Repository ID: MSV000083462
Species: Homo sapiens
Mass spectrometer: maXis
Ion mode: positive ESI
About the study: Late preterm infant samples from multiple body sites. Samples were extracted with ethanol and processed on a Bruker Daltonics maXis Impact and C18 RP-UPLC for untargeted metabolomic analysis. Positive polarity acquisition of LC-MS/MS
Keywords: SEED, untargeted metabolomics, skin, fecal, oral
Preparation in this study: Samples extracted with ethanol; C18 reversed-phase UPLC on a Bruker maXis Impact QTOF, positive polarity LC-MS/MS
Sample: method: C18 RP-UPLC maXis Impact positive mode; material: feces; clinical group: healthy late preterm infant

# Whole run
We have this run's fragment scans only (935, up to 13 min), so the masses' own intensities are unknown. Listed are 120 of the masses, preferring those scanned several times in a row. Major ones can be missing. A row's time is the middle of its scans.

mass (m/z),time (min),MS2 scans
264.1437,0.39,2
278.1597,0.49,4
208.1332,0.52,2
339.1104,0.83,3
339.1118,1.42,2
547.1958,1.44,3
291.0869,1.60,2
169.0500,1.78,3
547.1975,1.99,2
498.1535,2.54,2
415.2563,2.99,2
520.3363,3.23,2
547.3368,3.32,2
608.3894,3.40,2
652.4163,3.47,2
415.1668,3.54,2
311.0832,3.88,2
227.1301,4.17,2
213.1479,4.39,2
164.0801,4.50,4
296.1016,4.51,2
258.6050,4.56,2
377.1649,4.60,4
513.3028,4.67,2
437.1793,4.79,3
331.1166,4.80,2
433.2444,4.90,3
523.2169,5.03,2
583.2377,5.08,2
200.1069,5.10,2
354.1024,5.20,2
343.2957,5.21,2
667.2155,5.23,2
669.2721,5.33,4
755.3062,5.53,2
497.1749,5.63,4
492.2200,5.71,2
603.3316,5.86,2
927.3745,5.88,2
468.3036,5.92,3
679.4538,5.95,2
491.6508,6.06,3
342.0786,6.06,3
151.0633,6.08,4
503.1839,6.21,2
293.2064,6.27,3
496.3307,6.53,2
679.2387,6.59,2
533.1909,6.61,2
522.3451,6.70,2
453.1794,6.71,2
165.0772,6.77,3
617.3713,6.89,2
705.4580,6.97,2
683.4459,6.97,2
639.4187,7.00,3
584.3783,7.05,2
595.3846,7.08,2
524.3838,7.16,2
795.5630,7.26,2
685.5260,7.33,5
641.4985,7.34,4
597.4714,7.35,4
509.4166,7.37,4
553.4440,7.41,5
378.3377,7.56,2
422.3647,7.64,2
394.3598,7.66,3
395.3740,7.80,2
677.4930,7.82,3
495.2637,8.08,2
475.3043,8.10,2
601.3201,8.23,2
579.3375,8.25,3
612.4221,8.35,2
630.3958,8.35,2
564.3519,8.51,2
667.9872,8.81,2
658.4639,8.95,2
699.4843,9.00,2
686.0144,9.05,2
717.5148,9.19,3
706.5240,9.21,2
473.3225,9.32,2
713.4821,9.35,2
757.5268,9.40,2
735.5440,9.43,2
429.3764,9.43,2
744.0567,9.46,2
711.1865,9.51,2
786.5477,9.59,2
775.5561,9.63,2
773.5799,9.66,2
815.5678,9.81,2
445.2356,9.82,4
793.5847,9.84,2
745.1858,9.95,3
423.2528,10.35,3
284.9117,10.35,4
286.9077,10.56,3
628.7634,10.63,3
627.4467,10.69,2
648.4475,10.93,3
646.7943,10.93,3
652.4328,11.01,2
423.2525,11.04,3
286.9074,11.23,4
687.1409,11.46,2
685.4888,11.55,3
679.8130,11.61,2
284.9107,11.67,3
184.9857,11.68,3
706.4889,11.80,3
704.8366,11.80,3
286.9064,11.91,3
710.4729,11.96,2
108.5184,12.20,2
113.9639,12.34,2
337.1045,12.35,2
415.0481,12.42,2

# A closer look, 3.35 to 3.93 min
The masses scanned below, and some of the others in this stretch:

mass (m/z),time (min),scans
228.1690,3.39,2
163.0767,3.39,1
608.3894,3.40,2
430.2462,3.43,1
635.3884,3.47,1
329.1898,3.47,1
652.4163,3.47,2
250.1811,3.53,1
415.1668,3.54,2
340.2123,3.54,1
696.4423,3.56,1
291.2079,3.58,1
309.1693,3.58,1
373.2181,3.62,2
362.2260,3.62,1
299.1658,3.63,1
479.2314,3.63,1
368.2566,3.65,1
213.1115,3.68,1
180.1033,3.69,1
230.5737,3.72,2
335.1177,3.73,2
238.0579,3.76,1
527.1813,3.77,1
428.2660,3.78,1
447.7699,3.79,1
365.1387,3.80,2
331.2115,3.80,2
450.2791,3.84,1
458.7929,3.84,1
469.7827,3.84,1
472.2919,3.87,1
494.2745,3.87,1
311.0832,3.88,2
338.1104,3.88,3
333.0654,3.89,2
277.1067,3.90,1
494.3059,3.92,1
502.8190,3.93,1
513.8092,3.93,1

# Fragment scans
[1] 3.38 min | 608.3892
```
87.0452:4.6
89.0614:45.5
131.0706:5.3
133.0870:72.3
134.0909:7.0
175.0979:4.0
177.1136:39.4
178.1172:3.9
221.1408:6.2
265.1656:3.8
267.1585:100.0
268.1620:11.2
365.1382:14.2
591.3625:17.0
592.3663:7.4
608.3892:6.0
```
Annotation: Likely HO-PEG13-OH, OCCOCCOCCOCCOCCOCCOCCOCCOCCOCCOCCOCCOCCO (C26H54O14, [M+NH4]+). Likely class: Organooxygen compounds.
Annotated peaks:
  87.0452 C4H7O2+
  89.0614 C4H9O2+
  131.0706 C6H11O3+
  133.0870 C6H13O3+
  177.1136 C8H17O4+
  221.1408 C10H21O5+
  267.1585 C15H23O4+
  591.3625 C26H55O14+ (loss of NH3)
  608.3892 C26H58NO14+ precursor
Candidates for C26H54O14 [M+NH4]+, with the chance of each:
  72% HO-PEG13-OH, OCCOCCOCCOCCOCCOCCOCCOCCOCCOCCOCCOCCOCCO
  28% something else

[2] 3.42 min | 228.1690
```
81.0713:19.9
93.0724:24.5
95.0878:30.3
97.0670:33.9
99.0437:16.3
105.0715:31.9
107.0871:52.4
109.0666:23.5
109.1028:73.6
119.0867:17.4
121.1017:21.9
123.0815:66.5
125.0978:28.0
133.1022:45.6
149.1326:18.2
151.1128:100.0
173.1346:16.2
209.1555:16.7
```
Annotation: Ion C13H23O3+, likely [M+H]+ of C13H22O3; structure open. The selected precursor is its M+1 isotope peak.

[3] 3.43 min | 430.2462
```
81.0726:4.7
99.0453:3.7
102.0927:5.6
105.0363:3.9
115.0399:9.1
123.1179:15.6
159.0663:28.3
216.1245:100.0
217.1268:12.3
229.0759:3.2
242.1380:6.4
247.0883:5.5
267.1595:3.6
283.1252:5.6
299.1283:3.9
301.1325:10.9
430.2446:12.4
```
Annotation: Likely COC(=O)CCC(=O)OCCN1C(C)(C)CC(OC(=O)CCC(=O)OC)CC1(C)C (C21H35NO8, [M+H]+).
Annotated peaks:
  102.0927 C5H12NO+
  115.0399 C5H7O3+
  123.1179 C9H15+
  159.0663 C7H11O4+
  216.1245 C10H18NO4+
  242.1380 C12H20NO4+
  301.1325 C14H21O7+
  430.2446 C21H36NO8+ precursor
Candidates for C21H35NO8 [M+H]+, with the chance of each:
  76% COC(=O)CCC(=O)OCCN1C(C)(C)CC(OC(=O)CCC(=O)OC)CC1(C)C
  24% something else

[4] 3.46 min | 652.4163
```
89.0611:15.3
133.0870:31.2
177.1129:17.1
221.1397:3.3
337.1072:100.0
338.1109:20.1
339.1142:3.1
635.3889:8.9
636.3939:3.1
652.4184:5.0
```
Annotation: Best ion formula, uncertain: C28H62NO15+.

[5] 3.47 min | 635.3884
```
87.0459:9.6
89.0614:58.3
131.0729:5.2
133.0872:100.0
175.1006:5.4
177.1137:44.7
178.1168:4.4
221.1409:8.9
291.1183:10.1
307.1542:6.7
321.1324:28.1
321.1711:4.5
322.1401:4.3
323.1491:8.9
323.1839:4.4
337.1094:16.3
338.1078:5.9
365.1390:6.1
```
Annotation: Likely HO-PEG14-OH, OCCOCCOCCOCCOCCOCCOCCOCCOCCOCCOCCOCCOCCOCCO (C28H58O15, [M+H]+). Likely class: Organooxygen compounds.
Annotated peaks:
  87.0459 C4H7O2+
  89.0614 C4H9O2+
  133.0872 C6H13O3+
  177.1137 C8H17O4+
  221.1409 C10H21O5+
  307.1542 C17H23O5+
  321.1711 C18H25O5+
  323.1491 C17H23O6+
Candidates for C28H58O15 [M+H]+, with the chance of each:
  79% HO-PEG14-OH, OCCOCCOCCOCCOCCOCCOCCOCCOCCOCCOCCOCCOCCOCCO
  21% something else

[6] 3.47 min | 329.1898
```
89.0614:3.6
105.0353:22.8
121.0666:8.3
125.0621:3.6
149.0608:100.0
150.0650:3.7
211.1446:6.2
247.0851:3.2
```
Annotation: Candidate ion formulas, none certain: C16H29N2O3S+, score 0.21.

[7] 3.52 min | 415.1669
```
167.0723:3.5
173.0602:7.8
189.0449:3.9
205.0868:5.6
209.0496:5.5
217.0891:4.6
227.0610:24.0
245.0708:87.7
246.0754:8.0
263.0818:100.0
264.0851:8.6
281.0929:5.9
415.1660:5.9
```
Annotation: Candidate ion formulas, none certain: C22H27N2O4S+, score 0.15.

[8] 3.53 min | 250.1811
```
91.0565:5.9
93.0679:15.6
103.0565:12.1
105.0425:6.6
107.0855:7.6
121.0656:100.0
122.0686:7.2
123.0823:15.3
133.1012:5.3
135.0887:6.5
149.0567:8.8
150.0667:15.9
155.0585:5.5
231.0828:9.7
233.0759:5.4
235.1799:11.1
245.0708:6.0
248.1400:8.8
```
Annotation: Best ion formula, uncertain: C15H24NO2+. This ion alone may not settle the call.
Annotated peaks:
  91.0565 C7H7+
  103.0565 C8H7+
  107.0855 C8H11+
  121.0656 C8H9O+
  123.0823 C8H11O+
  133.1012 C10H13+

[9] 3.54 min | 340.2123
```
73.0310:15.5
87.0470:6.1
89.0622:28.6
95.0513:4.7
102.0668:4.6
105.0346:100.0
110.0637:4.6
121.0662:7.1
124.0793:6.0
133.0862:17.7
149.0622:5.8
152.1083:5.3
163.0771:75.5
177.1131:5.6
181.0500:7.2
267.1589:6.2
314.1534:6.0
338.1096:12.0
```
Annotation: Candidate ion formulas, none certain: C18H30NO5+, score 0.57. Assuming C18H30NO5+: assigned ions: 267.1589 C15H23O4+, 181.0500 C9H9O4+, 163.0771 C10H11O2+, 152.1083 C9H14NO+, 149.0622 C9H9O2+, 121.0662 C8H9O+, 105.0346 C7H5O+, 95.0513 C6H7O+.

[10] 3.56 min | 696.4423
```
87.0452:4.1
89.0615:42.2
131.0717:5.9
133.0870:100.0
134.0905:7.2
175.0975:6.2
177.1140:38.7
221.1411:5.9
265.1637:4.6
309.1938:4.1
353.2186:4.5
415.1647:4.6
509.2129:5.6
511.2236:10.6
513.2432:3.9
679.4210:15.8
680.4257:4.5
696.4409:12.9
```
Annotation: Tentatively HO-PEG15-OH, OCCOCCOCCOCCOCCOCCOCCOCCOCCOCCOCCOCCOCCOCCOCCO or a related isomer (C30H62O16, [M+NH4]+). This scan alone may not settle the call.
Annotated peaks:
  87.0452 C4H7O2+
  89.0615 C4H9O2+
  131.0717 C6H11O3+
  133.0870 C6H13O3+
  175.0975 C8H15O4+
  177.1140 C8H17O4+
  221.1411 C10H21O5+
  265.1637 C12H25O6+
  309.1938 C14H29O7+
  353.2186 C16H33O8+
  511.2236 C18H39O16+
  679.4210 C30H63O16+ (loss of NH3)
  696.4409 C30H66NO16+ precursor
Candidates for C30H62O16 [M+NH4]+, with the chance of each:
  34% HO-PEG15-OH, OCCOCCOCCOCCOCCOCCOCCOCCOCCOCCOCCOCCOCCOCCOCCO
  66% something else

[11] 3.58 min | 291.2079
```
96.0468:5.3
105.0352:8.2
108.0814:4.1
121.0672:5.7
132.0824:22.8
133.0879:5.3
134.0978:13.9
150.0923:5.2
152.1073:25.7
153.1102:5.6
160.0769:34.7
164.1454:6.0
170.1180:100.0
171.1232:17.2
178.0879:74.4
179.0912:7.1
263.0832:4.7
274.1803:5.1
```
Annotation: Best ion formula, uncertain: C17H27N2O2+. This scan alone may not settle the call.
Annotated peaks:
  105.0352 C7H5O+
  108.0814 C7H10N+
  121.0672 C8H9O+
  132.0824 C9H10N+
  134.0978 C9H12N+
  150.0923 C9H12NO+
  152.1073 C9H14NO+
  160.0769 C10H10NO+
  164.1454 C11H18N+
  170.1180 C9H16NO2+
  178.0879 C10H12NO2+
  274.1803 C17H24NO2+ (loss of NH3)

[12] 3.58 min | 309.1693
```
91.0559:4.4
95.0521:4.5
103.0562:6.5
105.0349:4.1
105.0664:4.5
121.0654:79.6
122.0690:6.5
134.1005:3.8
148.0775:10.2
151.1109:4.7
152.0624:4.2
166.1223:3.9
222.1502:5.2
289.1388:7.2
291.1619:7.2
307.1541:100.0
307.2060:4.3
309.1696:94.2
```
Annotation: Best ion formula, uncertain: C15H26NaO5+. This scan alone may not settle the call.

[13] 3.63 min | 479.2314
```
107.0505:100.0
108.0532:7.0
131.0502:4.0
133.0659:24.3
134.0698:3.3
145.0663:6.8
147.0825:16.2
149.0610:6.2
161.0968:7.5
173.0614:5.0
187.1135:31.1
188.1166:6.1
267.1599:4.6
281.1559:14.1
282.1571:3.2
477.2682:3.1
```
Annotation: Tentatively OCC1OC(OC(CCc2ccc(O)cc2)CC(O)CCc2ccc(O)cc2)C(O)C(O)C1O or a related isomer (C25H34O9, [M+H]+).
Annotated peaks:
  107.0505 C7H7O+
  131.0502 C9H7O+
  133.0659 C9H9O+
  145.0663 C10H9O+
  147.0825 C10H11O+
  149.0610 C9H9O2+
  161.0968 C11H13O+
  173.0614 C11H9O2+
  187.1135 C13H15O+
  267.1599 C15H23O4+
  281.1559 C19H21O2+

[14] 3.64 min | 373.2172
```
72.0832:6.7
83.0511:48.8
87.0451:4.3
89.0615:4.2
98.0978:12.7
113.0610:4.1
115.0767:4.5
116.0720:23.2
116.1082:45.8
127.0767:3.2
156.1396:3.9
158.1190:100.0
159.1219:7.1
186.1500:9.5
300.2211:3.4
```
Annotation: Fragments with one fitting formula: 116.0720 C5H10NO2+, 98.0978 C6H12N+, 83.0511 C5H7O+. Candidate ion formulas, none certain: C18H33N2O4S+, score 0.09.

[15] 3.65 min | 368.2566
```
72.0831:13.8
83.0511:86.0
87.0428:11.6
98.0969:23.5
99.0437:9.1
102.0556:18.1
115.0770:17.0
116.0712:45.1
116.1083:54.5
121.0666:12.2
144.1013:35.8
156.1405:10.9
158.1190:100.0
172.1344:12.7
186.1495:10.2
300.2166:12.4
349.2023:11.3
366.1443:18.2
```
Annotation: Candidate ion formulas, none certain: C24H34NO2+, score 0.50; C19H34N3O4+, score 0.44. The first would be C24H33NO2 as [M+H]+. Assuming C24H34NO2+: assigned ions: 186.1495 C10H20NO2+, 172.1344 C9H18NO2+, 158.1190 C8H16NO2+, 156.1405 C9H18NO+, 144.1013 C7H14NO2+, 121.0666 C8H9O+, 116.1083 C6H14NO+, 116.0712 C5H10NO2+, 115.0770 C6H11O2+, 102.0556 C4H8NO2+, 99.0437 C5H7O2+, 98.0969 C6H12N+, 87.0428 C4H7O2+, 83.0511 C5H7O+.

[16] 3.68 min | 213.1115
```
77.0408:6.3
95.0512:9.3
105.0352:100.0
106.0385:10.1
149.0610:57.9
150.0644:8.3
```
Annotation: Best ion formula, uncertain: C11H17O4+. This scan alone may not settle the call.
Annotated peaks:
  95.0512 C6H7O+
  105.0352 C7H5O+
  149.0610 C9H9O2+

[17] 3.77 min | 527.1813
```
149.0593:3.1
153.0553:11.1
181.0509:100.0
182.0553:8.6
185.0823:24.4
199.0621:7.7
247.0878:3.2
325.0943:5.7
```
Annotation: Tentatively COc1cc(C(=O)OCC2OC(Oc3cc(OC)c(OC)c(OC)c3)C(O)C(O)C2O)cc(OC)c1O or a related isomer (C24H30O13, [M+H]+). Likely class: Tannins.
Annotated peaks:
  153.0553 C8H9O3+
  181.0509 C9H9O4+
  185.0823 C9H13O4+
  199.0621 C9H11O5+
  325.0943 C15H17O8+
Candidates for C24H30O13 [M+H]+, with the chance of each:
  12% COc1cc(C(=O)OCC2OC(Oc3cc(OC)c(OC)c(OC)c3)C(O)C(O)C2O)cc(OC)c1O
  4% COc1cc(OC)c(OC2OC(COC(=O)c3cc(OC)c(O)c(OC)c3)C(O)C(O)C2O)c(OC)c1 (in silico)
  84% something else

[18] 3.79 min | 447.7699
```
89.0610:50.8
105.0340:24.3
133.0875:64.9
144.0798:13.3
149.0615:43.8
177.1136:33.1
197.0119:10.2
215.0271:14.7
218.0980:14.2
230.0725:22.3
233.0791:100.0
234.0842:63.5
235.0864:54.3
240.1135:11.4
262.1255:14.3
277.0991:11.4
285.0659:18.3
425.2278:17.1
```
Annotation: Fragments with one fitting formula: 89.0610 C4H9O2+. Often a marker: 89.0610 (polyethylene glycol unit); isomers are possible.

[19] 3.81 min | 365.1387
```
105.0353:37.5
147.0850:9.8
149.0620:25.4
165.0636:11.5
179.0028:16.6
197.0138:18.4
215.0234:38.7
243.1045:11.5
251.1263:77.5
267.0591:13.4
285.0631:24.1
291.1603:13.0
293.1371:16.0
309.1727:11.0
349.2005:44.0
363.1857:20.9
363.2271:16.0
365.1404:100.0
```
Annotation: Best ion formula, uncertain: C20H22NaO5+. This scan alone may not settle the call.

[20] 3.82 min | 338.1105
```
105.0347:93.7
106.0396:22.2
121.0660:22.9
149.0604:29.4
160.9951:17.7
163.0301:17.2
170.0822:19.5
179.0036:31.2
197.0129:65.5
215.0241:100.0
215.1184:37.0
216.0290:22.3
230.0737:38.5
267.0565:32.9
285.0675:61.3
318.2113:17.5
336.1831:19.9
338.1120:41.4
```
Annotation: Best ion formula, uncertain: C18H18NaO5+. The selected precursor is its M+1 isotope peak.

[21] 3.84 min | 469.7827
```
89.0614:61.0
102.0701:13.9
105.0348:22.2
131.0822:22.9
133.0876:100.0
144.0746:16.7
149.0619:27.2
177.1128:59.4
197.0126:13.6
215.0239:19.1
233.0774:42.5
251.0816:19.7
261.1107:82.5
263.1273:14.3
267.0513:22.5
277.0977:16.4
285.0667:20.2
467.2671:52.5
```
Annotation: Fragments with one fitting formula: 89.0614 C4H9O2+. Often a marker: 89.0614 (polyethylene glycol unit); isomers are possible.

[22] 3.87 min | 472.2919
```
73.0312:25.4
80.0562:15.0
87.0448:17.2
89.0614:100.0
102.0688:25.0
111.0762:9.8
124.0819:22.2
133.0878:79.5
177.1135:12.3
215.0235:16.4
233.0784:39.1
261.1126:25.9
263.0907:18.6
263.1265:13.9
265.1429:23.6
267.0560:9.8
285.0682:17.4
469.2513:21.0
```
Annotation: Best ion formula, uncertain: C24H42NO8+. This scan alone may not settle the call.
Annotated peaks:
  87.0448 C4H7O2+
  89.0614 C4H9O2+
  133.0878 C6H13O3+
  177.1135 C8H17O4+
  265.1429 C15H21O4+

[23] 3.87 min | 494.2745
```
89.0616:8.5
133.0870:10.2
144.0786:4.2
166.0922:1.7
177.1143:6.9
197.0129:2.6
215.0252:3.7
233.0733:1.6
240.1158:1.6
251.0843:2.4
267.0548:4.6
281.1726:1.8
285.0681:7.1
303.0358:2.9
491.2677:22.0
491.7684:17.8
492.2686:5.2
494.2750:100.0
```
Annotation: Best ion formula, uncertain: C24H41NNaO8+. This ion alone may not settle the call.

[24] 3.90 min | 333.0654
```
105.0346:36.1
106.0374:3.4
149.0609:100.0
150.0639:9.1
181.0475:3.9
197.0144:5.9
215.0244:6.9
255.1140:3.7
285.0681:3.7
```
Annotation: Tentatively Sulfadimethoxine, COc1cc(NS(=O)(=O)c2ccc(N)cc2)nc(OC)n1 (C12H14N4O4S, [M+Na]+). Likely class: Benzene and substituted derivatives. This ion alone may not settle the call.
Annotated peaks:
  105.0346 C7H5O+
  149.0609 C9H9O2+

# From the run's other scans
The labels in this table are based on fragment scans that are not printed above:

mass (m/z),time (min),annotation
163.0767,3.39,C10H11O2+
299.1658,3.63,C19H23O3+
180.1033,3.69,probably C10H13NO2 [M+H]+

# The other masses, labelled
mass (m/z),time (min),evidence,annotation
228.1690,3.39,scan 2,perhaps an isotope peak of C13H23O3+
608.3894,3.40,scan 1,"likely HO-PEG13-OH, C26H54O14 [M+NH4]+, usually a lab contaminant"
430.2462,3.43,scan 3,"likely COC(=O)CCC(=O)OCCN1C(C)(C)CC(OC(=O)CCC(=O)OC)CC1(C)C, C21H35NO8 [M+H]+, usually a lab contaminant"
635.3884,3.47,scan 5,"likely HO-PEG14-OH, C28H58O15 [M+H]+, usually a lab contaminant"
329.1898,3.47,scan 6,unlabelled
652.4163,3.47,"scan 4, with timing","probably [M+NH4]+ of the molecule that gives 635.3884 (likely HO-PEG14-OH), usually a lab contaminant"
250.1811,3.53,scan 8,tentatively C15H24NO2+
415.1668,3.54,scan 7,unlabelled
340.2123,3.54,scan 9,unlabelled
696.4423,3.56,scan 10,"tentatively HO-PEG15-OH or an isomer, C30H62O16 [M+NH4]+, usually a lab contaminant"
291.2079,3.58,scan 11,tentatively C17H27N2O2+
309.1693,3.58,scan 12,tentatively C15H26NaO5+
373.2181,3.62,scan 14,unlabelled
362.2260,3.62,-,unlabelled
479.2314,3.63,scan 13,"tentatively OCC1OC(OC(CCc2ccc(O)cc2)CC(O)CCc2ccc(O)cc2)C(O)C(O)C1O or an isomer, C25H34O9 [M+H]+"
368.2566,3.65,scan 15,unlabelled
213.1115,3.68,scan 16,tentatively C11H17O4+
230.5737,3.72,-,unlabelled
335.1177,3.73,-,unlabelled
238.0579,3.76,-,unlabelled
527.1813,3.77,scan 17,"tentatively COc1cc(C(=O)OCC2OC(Oc3cc(OC)c(OC)c(OC)c3)C(O)C(O)C2O)cc(OC)c1O or an isomer, C24H30O13 [M+H]+"
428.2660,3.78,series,"likely a PEG-type polymer or detergent, one of a series 44.026 Da apart in neutral mass"
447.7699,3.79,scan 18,unlabelled
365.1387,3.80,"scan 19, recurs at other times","tentatively C20H22NaO5+ (perhaps background, or a peak's tail)"
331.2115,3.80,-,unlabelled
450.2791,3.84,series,"likely a PEG-type polymer or detergent, one of a series 44.026 Da apart in neutral mass"
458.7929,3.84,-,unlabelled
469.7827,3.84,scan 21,unlabelled
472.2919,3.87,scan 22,"tentatively C24H42NO8+, in a PEG-type series, so probably a contaminant"
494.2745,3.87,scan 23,tentatively C24H41NNaO8+
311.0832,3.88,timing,"probably [M+H]+ of the molecule that gives 333.0654 (tentatively Sulfadimethoxine), often an added standard"
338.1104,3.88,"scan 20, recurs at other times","perhaps an isotope peak of C18H18NaO5+ (perhaps background, or a peak's tail)"
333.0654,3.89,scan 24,"tentatively Sulfadimethoxine, C12H14N4O4S [M+Na]+, often an added standard"
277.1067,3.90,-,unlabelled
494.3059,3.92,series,"likely a PEG-type polymer or detergent, one of a series 44.026 Da apart in neutral mass"
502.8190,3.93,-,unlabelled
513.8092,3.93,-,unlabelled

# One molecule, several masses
- At 3.47 min, 2 masses probably come from one molecule, likely HO-PEG14-OH (C28H58O15), usually a lab contaminant: 635.3884 [M+H]+ and 652.4163 [M+NH4]+.
- At 3.89 min, 2 masses probably come from one molecule, tentatively Sulfadimethoxine (C12H14N4O4S), often an added standard: 333.0654 [M+Na]+ and 311.0832 [M+H]+.